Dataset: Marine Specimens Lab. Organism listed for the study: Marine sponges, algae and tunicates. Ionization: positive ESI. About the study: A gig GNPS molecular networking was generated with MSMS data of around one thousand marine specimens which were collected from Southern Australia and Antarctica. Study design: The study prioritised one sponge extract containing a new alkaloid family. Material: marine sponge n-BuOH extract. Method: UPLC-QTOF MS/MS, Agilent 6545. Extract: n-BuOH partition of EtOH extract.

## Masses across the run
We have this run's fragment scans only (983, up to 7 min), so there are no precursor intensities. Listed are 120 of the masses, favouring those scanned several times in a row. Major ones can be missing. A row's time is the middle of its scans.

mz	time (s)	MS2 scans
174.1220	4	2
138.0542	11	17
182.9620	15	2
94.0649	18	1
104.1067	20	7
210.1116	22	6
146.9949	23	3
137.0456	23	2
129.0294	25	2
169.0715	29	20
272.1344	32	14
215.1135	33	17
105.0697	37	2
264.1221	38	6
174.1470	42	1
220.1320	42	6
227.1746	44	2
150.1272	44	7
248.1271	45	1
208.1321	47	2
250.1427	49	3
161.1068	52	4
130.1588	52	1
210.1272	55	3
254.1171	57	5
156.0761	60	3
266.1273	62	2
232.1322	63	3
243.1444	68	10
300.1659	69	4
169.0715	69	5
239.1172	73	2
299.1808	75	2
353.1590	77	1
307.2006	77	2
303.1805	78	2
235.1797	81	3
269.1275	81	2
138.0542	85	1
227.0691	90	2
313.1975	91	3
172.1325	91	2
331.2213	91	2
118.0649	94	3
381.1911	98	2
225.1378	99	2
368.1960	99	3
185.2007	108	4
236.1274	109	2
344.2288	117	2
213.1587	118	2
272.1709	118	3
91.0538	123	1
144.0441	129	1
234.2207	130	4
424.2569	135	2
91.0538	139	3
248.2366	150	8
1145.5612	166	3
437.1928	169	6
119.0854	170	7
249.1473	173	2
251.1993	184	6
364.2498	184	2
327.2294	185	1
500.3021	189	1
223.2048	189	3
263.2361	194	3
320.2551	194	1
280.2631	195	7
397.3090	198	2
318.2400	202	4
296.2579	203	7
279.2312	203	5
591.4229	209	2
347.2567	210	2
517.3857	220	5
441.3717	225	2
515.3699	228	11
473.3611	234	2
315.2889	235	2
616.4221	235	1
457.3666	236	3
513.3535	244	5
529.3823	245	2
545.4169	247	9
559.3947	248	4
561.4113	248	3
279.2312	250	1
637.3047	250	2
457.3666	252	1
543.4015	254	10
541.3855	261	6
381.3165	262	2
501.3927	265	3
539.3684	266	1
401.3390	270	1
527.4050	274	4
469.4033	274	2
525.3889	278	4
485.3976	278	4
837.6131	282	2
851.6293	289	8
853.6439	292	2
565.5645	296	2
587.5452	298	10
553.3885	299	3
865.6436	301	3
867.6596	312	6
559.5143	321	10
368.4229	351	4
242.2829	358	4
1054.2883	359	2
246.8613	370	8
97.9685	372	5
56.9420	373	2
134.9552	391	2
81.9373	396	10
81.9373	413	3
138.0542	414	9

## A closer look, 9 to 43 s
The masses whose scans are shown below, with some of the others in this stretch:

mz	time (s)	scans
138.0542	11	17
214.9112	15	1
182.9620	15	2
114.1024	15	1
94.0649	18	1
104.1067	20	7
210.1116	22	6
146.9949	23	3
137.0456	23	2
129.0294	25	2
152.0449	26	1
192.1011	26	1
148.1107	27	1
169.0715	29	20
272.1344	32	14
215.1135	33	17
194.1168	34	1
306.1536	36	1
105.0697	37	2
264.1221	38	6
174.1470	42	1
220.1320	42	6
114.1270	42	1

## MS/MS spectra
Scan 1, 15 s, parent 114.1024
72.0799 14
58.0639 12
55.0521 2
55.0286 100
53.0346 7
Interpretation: Fragments: 72.0799 C4H10N+, 58.0639 C3H8N+, 55.0286 C2H3N2+. Likely formula C5H11N3 ([M+H]+, ion C5H12N3+). Estimated probability 0.96. Likely class: Organonitrogen compounds.
Possible structures for C5H11N3 [M+H]+ (probability): N#CNCCCCN (in silico), p=0.10 | 4-(iminomethylideneamino)butan-2-amine, CC(N)CCN=C=N, p=0.05 | pyrrolidine-1-carboximidamide, N=C(N)N1CCCC1, p=0.05 | other, p=0.80

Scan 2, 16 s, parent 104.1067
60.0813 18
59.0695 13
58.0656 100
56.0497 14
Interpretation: Assigned product ions: 60.0813 C3H10N+, 58.0656 C3H8N+. Composition C5H14NO+; not identified further. Estimated probability 1.00.

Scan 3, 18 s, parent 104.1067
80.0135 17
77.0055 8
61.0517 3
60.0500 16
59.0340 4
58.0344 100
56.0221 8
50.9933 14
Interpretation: Tentative composition C5H14NO+. This scan alone may not settle the call. Some main peaks are unassigned, so the spectrum may be mixed.

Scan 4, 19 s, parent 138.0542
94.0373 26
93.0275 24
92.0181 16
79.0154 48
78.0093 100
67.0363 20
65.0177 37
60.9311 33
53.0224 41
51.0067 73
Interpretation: Composition C7H8NO2+; not identified further. Some main peaks are unassigned, so the spectrum may be mixed.

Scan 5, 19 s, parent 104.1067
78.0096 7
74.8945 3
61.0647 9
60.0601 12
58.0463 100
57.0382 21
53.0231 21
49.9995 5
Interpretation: Tentative composition C5H14NO+. Some main peaks are unassigned, so the spectrum may be mixed.

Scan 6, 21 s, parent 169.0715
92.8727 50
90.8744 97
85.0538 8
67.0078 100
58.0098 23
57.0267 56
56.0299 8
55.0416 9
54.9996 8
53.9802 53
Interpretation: Composition C6H9N4O2+; not identified further. This scan alone may not settle the call. Some main peaks are unassigned, so the spectrum may be mixed.

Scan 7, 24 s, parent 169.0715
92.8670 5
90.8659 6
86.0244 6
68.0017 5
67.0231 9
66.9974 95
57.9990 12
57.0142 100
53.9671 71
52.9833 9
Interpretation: Composition C6H9N4O2+; not identified further. This scan alone may not settle the call. Some main peaks are unassigned, so the spectrum may be mixed.

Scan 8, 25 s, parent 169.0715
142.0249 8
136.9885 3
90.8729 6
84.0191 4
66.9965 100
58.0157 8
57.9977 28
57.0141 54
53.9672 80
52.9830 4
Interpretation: Composition C6H9N4O2+; not identified further. This scan alone may not settle the call. Some main peaks are unassigned, so the spectrum may be mixed.

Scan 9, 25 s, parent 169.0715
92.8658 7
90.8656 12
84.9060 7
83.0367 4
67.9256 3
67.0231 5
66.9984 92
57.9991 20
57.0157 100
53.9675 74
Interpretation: Composition C6H9N4O2+; not identified further. This scan alone may not settle the call. Some main peaks are unassigned, so the spectrum may be mixed.

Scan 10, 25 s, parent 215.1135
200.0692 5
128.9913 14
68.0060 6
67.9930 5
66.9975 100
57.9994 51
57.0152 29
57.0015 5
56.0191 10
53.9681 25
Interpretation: Tentative composition C11H16N2NaO+. Another ion of the same compound would help confirm this. Some main peaks are unassigned, so the spectrum may be mixed.

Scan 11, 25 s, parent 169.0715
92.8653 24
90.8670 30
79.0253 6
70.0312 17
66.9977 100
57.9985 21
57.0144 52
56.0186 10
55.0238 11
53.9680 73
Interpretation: Composition C6H9N4O2+; not identified further. This scan alone may not settle the call. Some main peaks are unassigned, so the spectrum may be mixed.

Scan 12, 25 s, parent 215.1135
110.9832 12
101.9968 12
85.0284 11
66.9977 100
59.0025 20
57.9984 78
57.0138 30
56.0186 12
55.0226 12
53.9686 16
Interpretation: Tentative composition C11H16N2NaO+. Another ion of the same compound would help confirm this. Some main peaks are unassigned, so the spectrum may be mixed.

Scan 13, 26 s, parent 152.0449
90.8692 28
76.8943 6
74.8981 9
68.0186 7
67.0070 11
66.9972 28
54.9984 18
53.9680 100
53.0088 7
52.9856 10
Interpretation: Composition C6H6N3O2+; not identified further. Another ion of the same compound would help confirm this. Some main peaks are unassigned, so the spectrum may be mixed.

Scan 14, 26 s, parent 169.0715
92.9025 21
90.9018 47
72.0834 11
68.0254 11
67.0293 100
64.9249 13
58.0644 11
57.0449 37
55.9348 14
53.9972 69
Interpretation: Assigned product ions: 67.0293 C3H3N2+, 57.0449 C2H5N2+, 53.9972 C2NO+. Composition C6H9N4O2+; not identified further. Estimated probability 1.00.

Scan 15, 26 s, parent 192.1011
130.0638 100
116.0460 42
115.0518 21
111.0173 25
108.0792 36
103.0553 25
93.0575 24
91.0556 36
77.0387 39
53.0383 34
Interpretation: Assigned product ions: 130.0638 C9H8N+, 91.0556 C7H7+, 77.0387 C6H5+. Composition C11H14NO2+; not identified further. Estimated probability 0.99.

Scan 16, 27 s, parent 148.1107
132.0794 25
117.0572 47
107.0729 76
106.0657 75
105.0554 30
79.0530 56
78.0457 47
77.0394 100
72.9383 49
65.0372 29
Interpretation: Fragments: 106.0657 C7H8N+, 79.0530 C6H7+, 77.0394 C6H5+. Likely formula C10H13N ([M+H]+, ion C10H14N+). Estimated probability 0.85.

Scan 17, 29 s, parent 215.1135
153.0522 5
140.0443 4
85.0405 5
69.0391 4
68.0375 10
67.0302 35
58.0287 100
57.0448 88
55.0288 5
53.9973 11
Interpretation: Peaks explained: 85.0405 C3H5N2O+, 67.0302 C3H3N2+, 58.0287 C2H4NO+, 57.0448 C2H5N2+, 55.0288 C2H3N2+, 53.9973 C2NO+. Tentative composition C8H15N4O3+. Estimated probability 0.53.

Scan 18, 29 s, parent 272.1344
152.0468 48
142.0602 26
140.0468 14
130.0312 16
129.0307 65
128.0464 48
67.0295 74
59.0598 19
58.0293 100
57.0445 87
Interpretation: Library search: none. Candidate ion formulas, none certain: C10H18N5O4+ 0.25. Fragments with one fitting formula: 67.0295 C3H3N2+, 59.0598 C2H7N2+, 58.0293 C2H4NO+, 57.0445 C2H5N2+.

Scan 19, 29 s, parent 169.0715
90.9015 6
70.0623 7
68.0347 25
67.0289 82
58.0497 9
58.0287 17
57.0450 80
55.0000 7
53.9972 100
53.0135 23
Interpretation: Fragments: 67.0289 C3H3N2+, 58.0287 C2H4NO+, 57.0450 C2H5N2+, 53.9972 C2NO+, 53.0135 C2HN2+. Composition C6H9N4O2+; not identified further. Estimated probability 1.00.

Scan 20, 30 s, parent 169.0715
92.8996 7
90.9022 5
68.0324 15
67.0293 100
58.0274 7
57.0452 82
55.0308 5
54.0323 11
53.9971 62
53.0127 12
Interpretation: Fragment formulas: 67.0293 C3H3N2+, 57.0452 C2H5N2+, 53.9971 C2NO+. Composition C6H9N4O2+; not identified further. Estimated probability 1.00.

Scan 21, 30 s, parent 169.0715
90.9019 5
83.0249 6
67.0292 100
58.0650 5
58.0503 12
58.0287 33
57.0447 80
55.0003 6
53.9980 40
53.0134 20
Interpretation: Fragment formulas: 83.0249 C3H3N2O+, 67.0292 C3H3N2+, 58.0287 C2H4NO+, 57.0447 C2H5N2+, 53.9980 C2NO+, 53.0134 C2HN2+. Composition C6H9N4O2+; not identified further. Estimated probability 1.00.

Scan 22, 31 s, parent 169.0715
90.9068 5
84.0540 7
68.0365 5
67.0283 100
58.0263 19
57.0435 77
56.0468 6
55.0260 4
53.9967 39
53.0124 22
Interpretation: Peaks explained: 67.0283 C3H3N2+, 57.0435 C2H5N2+, 53.9967 C2NO+, 53.0124 C2HN2+. Composition C6H9N4O2+; not identified further. Estimated probability 1.00.

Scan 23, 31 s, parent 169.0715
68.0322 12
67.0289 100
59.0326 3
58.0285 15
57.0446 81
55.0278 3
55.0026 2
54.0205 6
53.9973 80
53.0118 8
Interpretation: Assigned ions: 67.0289 C3H3N2+, 57.0446 C2H5N2+. Composition C6H9N4O2+; not identified further. Estimated probability 1.00.

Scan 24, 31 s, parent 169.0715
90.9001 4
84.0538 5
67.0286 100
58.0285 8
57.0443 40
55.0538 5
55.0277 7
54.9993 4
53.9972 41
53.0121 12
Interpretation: Assigned ions: 67.0286 C3H3N2+, 57.0443 C2H5N2+, 53.9972 C2NO+. Composition C6H9N4O2+; not identified further. Estimated probability 1.00.

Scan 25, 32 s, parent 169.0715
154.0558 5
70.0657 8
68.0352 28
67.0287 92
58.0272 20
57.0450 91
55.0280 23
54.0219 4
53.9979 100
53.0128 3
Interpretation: Assigned product ions: 67.0287 C3H3N2+, 57.0450 C2H5N2+, 53.9979 C2NO+. Composition C6H9N4O2+; not identified further. Estimated probability 1.00.

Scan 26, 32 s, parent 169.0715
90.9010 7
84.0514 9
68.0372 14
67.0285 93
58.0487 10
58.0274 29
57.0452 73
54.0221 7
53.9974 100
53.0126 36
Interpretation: Fragment formulas: 67.0285 C3H3N2+, 57.0452 C2H5N2+, 53.9974 C2NO+, 53.0126 C2HN2+. Composition C6H9N4O2+; not identified further. Estimated probability 1.00.

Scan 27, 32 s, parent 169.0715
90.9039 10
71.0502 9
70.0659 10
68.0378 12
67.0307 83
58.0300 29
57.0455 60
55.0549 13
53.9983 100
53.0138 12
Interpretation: Peaks explained: 70.0659 C4H8N+, 58.0300 C2H4NO+, 57.0455 C2H5N2+, 55.0549 C4H7+, 53.9983 C2NO+, 53.0138 C2HN2+. Composition C6H9N4O2+; not identified further. Estimated probability 1.00.

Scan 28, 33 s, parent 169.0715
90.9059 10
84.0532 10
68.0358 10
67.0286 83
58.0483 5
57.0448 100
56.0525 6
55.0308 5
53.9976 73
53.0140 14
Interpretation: Fragments: 67.0286 C3H3N2+, 57.0448 C2H5N2+. Composition C6H9N4O2+; not identified further. Estimated probability 1.00.

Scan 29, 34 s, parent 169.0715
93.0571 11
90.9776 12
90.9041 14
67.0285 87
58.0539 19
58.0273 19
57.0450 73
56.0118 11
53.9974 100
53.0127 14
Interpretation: Assigned ions: 67.0285 C3H3N2+, 57.0450 C2H5N2+, 53.9974 C2NO+, 53.0127 C2HN2+. Composition C6H9N4O2+; not identified further. Estimated probability 1.00.

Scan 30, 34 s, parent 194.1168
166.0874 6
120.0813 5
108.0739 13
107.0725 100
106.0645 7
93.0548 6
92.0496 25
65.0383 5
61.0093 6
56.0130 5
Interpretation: Assigned product ions: 166.0874 C9H12NO2+, 106.0645 C7H8N+, 92.0496 C6H6N+. Likely formula C11H15NO2 ([M+H]+, ion C11H16NO2+). Estimated probability 0.98.

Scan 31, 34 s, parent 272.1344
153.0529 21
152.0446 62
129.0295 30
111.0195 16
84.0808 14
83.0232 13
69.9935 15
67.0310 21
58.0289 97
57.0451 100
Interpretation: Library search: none. No formula scored well. Fragments with one fitting formula: 84.0808 C5H10N+, 83.0232 C3H3N2O+, 58.0289 C2H4NO+, 57.0451 C2H5N2+.

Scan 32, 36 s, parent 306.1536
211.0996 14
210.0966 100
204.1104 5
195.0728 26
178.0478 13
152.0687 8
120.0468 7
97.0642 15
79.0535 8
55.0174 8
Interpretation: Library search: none. Candidate ion formulas, none certain: C13H24NO7+ 0.54. Assuming C13H24NO7+: assigned product ions: 210.0966 C7H16NO6+, 97.0642 C6H9O+, 79.0535 C6H7+, 55.0174 C3H3O+.

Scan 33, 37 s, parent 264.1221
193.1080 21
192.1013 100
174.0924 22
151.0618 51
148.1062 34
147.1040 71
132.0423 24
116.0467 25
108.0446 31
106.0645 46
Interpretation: Assigned product ions: 192.1013 C11H14NO2+, 174.0924 C11H12NO+, 108.0446 C6H6NO+, 106.0645 C7H8N+. Composition C14H18NO4+; not identified further. Estimated probability 0.94.

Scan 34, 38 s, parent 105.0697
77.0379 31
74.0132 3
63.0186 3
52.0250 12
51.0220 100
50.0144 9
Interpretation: Assigned ions: 77.0379 C6H5+, 51.0220 C4H3+. Composition C8H9+; not identified further. Estimated probability 1.00.

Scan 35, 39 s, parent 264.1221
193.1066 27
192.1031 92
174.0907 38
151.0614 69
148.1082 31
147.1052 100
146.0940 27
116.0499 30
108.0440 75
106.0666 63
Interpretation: Assigned product ions: 192.1031 C11H14NO2+, 174.0907 C11H12NO+, 108.0440 C6H6NO+. Composition C14H18NO4+; not identified further. Estimated probability 0.94.

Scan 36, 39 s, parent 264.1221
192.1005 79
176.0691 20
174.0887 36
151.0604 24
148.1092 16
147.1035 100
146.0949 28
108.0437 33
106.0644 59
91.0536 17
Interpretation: Assigned ions: 192.1005 C11H14NO2+, 176.0691 C10H10NO2+, 146.0949 C10H12N+, 108.0437 C6H6NO+, 106.0644 C7H8N+, 91.0536 C7H7+. Composition C14H18NO4+; not identified further. Estimated probability 0.99.

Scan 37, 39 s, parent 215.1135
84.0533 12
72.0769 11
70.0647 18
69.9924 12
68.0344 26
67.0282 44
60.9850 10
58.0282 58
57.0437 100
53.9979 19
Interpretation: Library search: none. Candidate ion formulas, none certain: C8H15N4O3+ 0.08. Fragments with one fitting formula: 70.0647 C4H8N+, 67.0282 C3H3N2+, 58.0282 C2H4NO+, 57.0437 C2H5N2+. Often a marker: 70.0647 (proline immonium); isomers are possible.

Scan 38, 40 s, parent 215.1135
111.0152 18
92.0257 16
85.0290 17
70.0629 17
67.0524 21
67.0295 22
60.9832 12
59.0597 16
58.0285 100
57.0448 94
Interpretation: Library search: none. No formula scored well. Fragments with one fitting formula: 67.0295 C3H3N2+, 59.0597 C2H7N2+, 58.0285 C2H4NO+, 57.0448 C2H5N2+.

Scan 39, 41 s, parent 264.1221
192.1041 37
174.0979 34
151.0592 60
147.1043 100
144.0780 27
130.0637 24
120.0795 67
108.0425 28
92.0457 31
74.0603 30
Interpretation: Fragments: 130.0637 C9H8N+, 120.0795 C8H10N+, 74.0603 C3H8NO+. Tentative composition C14H18NO4+. Estimated probability 0.63.

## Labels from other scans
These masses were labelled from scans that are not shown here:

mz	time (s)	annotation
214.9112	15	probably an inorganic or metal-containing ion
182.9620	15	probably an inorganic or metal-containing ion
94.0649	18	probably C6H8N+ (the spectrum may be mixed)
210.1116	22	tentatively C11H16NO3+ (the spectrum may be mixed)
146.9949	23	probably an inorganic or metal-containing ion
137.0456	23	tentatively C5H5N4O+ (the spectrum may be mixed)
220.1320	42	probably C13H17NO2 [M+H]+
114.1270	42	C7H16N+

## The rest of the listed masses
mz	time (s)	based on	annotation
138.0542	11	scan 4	probably C7H8NO2+ (the spectrum may be mixed)
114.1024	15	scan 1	probably C5H11N3 [M+H]+
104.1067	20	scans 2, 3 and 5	C5H14NO+
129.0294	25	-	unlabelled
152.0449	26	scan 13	probably C6H6N3O2+ (the spectrum may be mixed)
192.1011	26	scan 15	C11H14NO2+
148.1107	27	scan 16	probably C10H13N [M+H]+
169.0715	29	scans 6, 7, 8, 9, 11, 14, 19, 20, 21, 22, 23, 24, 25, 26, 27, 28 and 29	probably C6H9N4O2+ (the spectrum may be mixed)
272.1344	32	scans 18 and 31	unlabelled
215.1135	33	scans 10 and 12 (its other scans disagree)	tentatively C11H16N2NaO+ (the spectrum may be mixed)
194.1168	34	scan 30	probably C11H15NO2 [M+H]+
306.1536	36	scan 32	unlabelled
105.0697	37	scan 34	C8H9+
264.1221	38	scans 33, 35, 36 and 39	C14H18NO4+
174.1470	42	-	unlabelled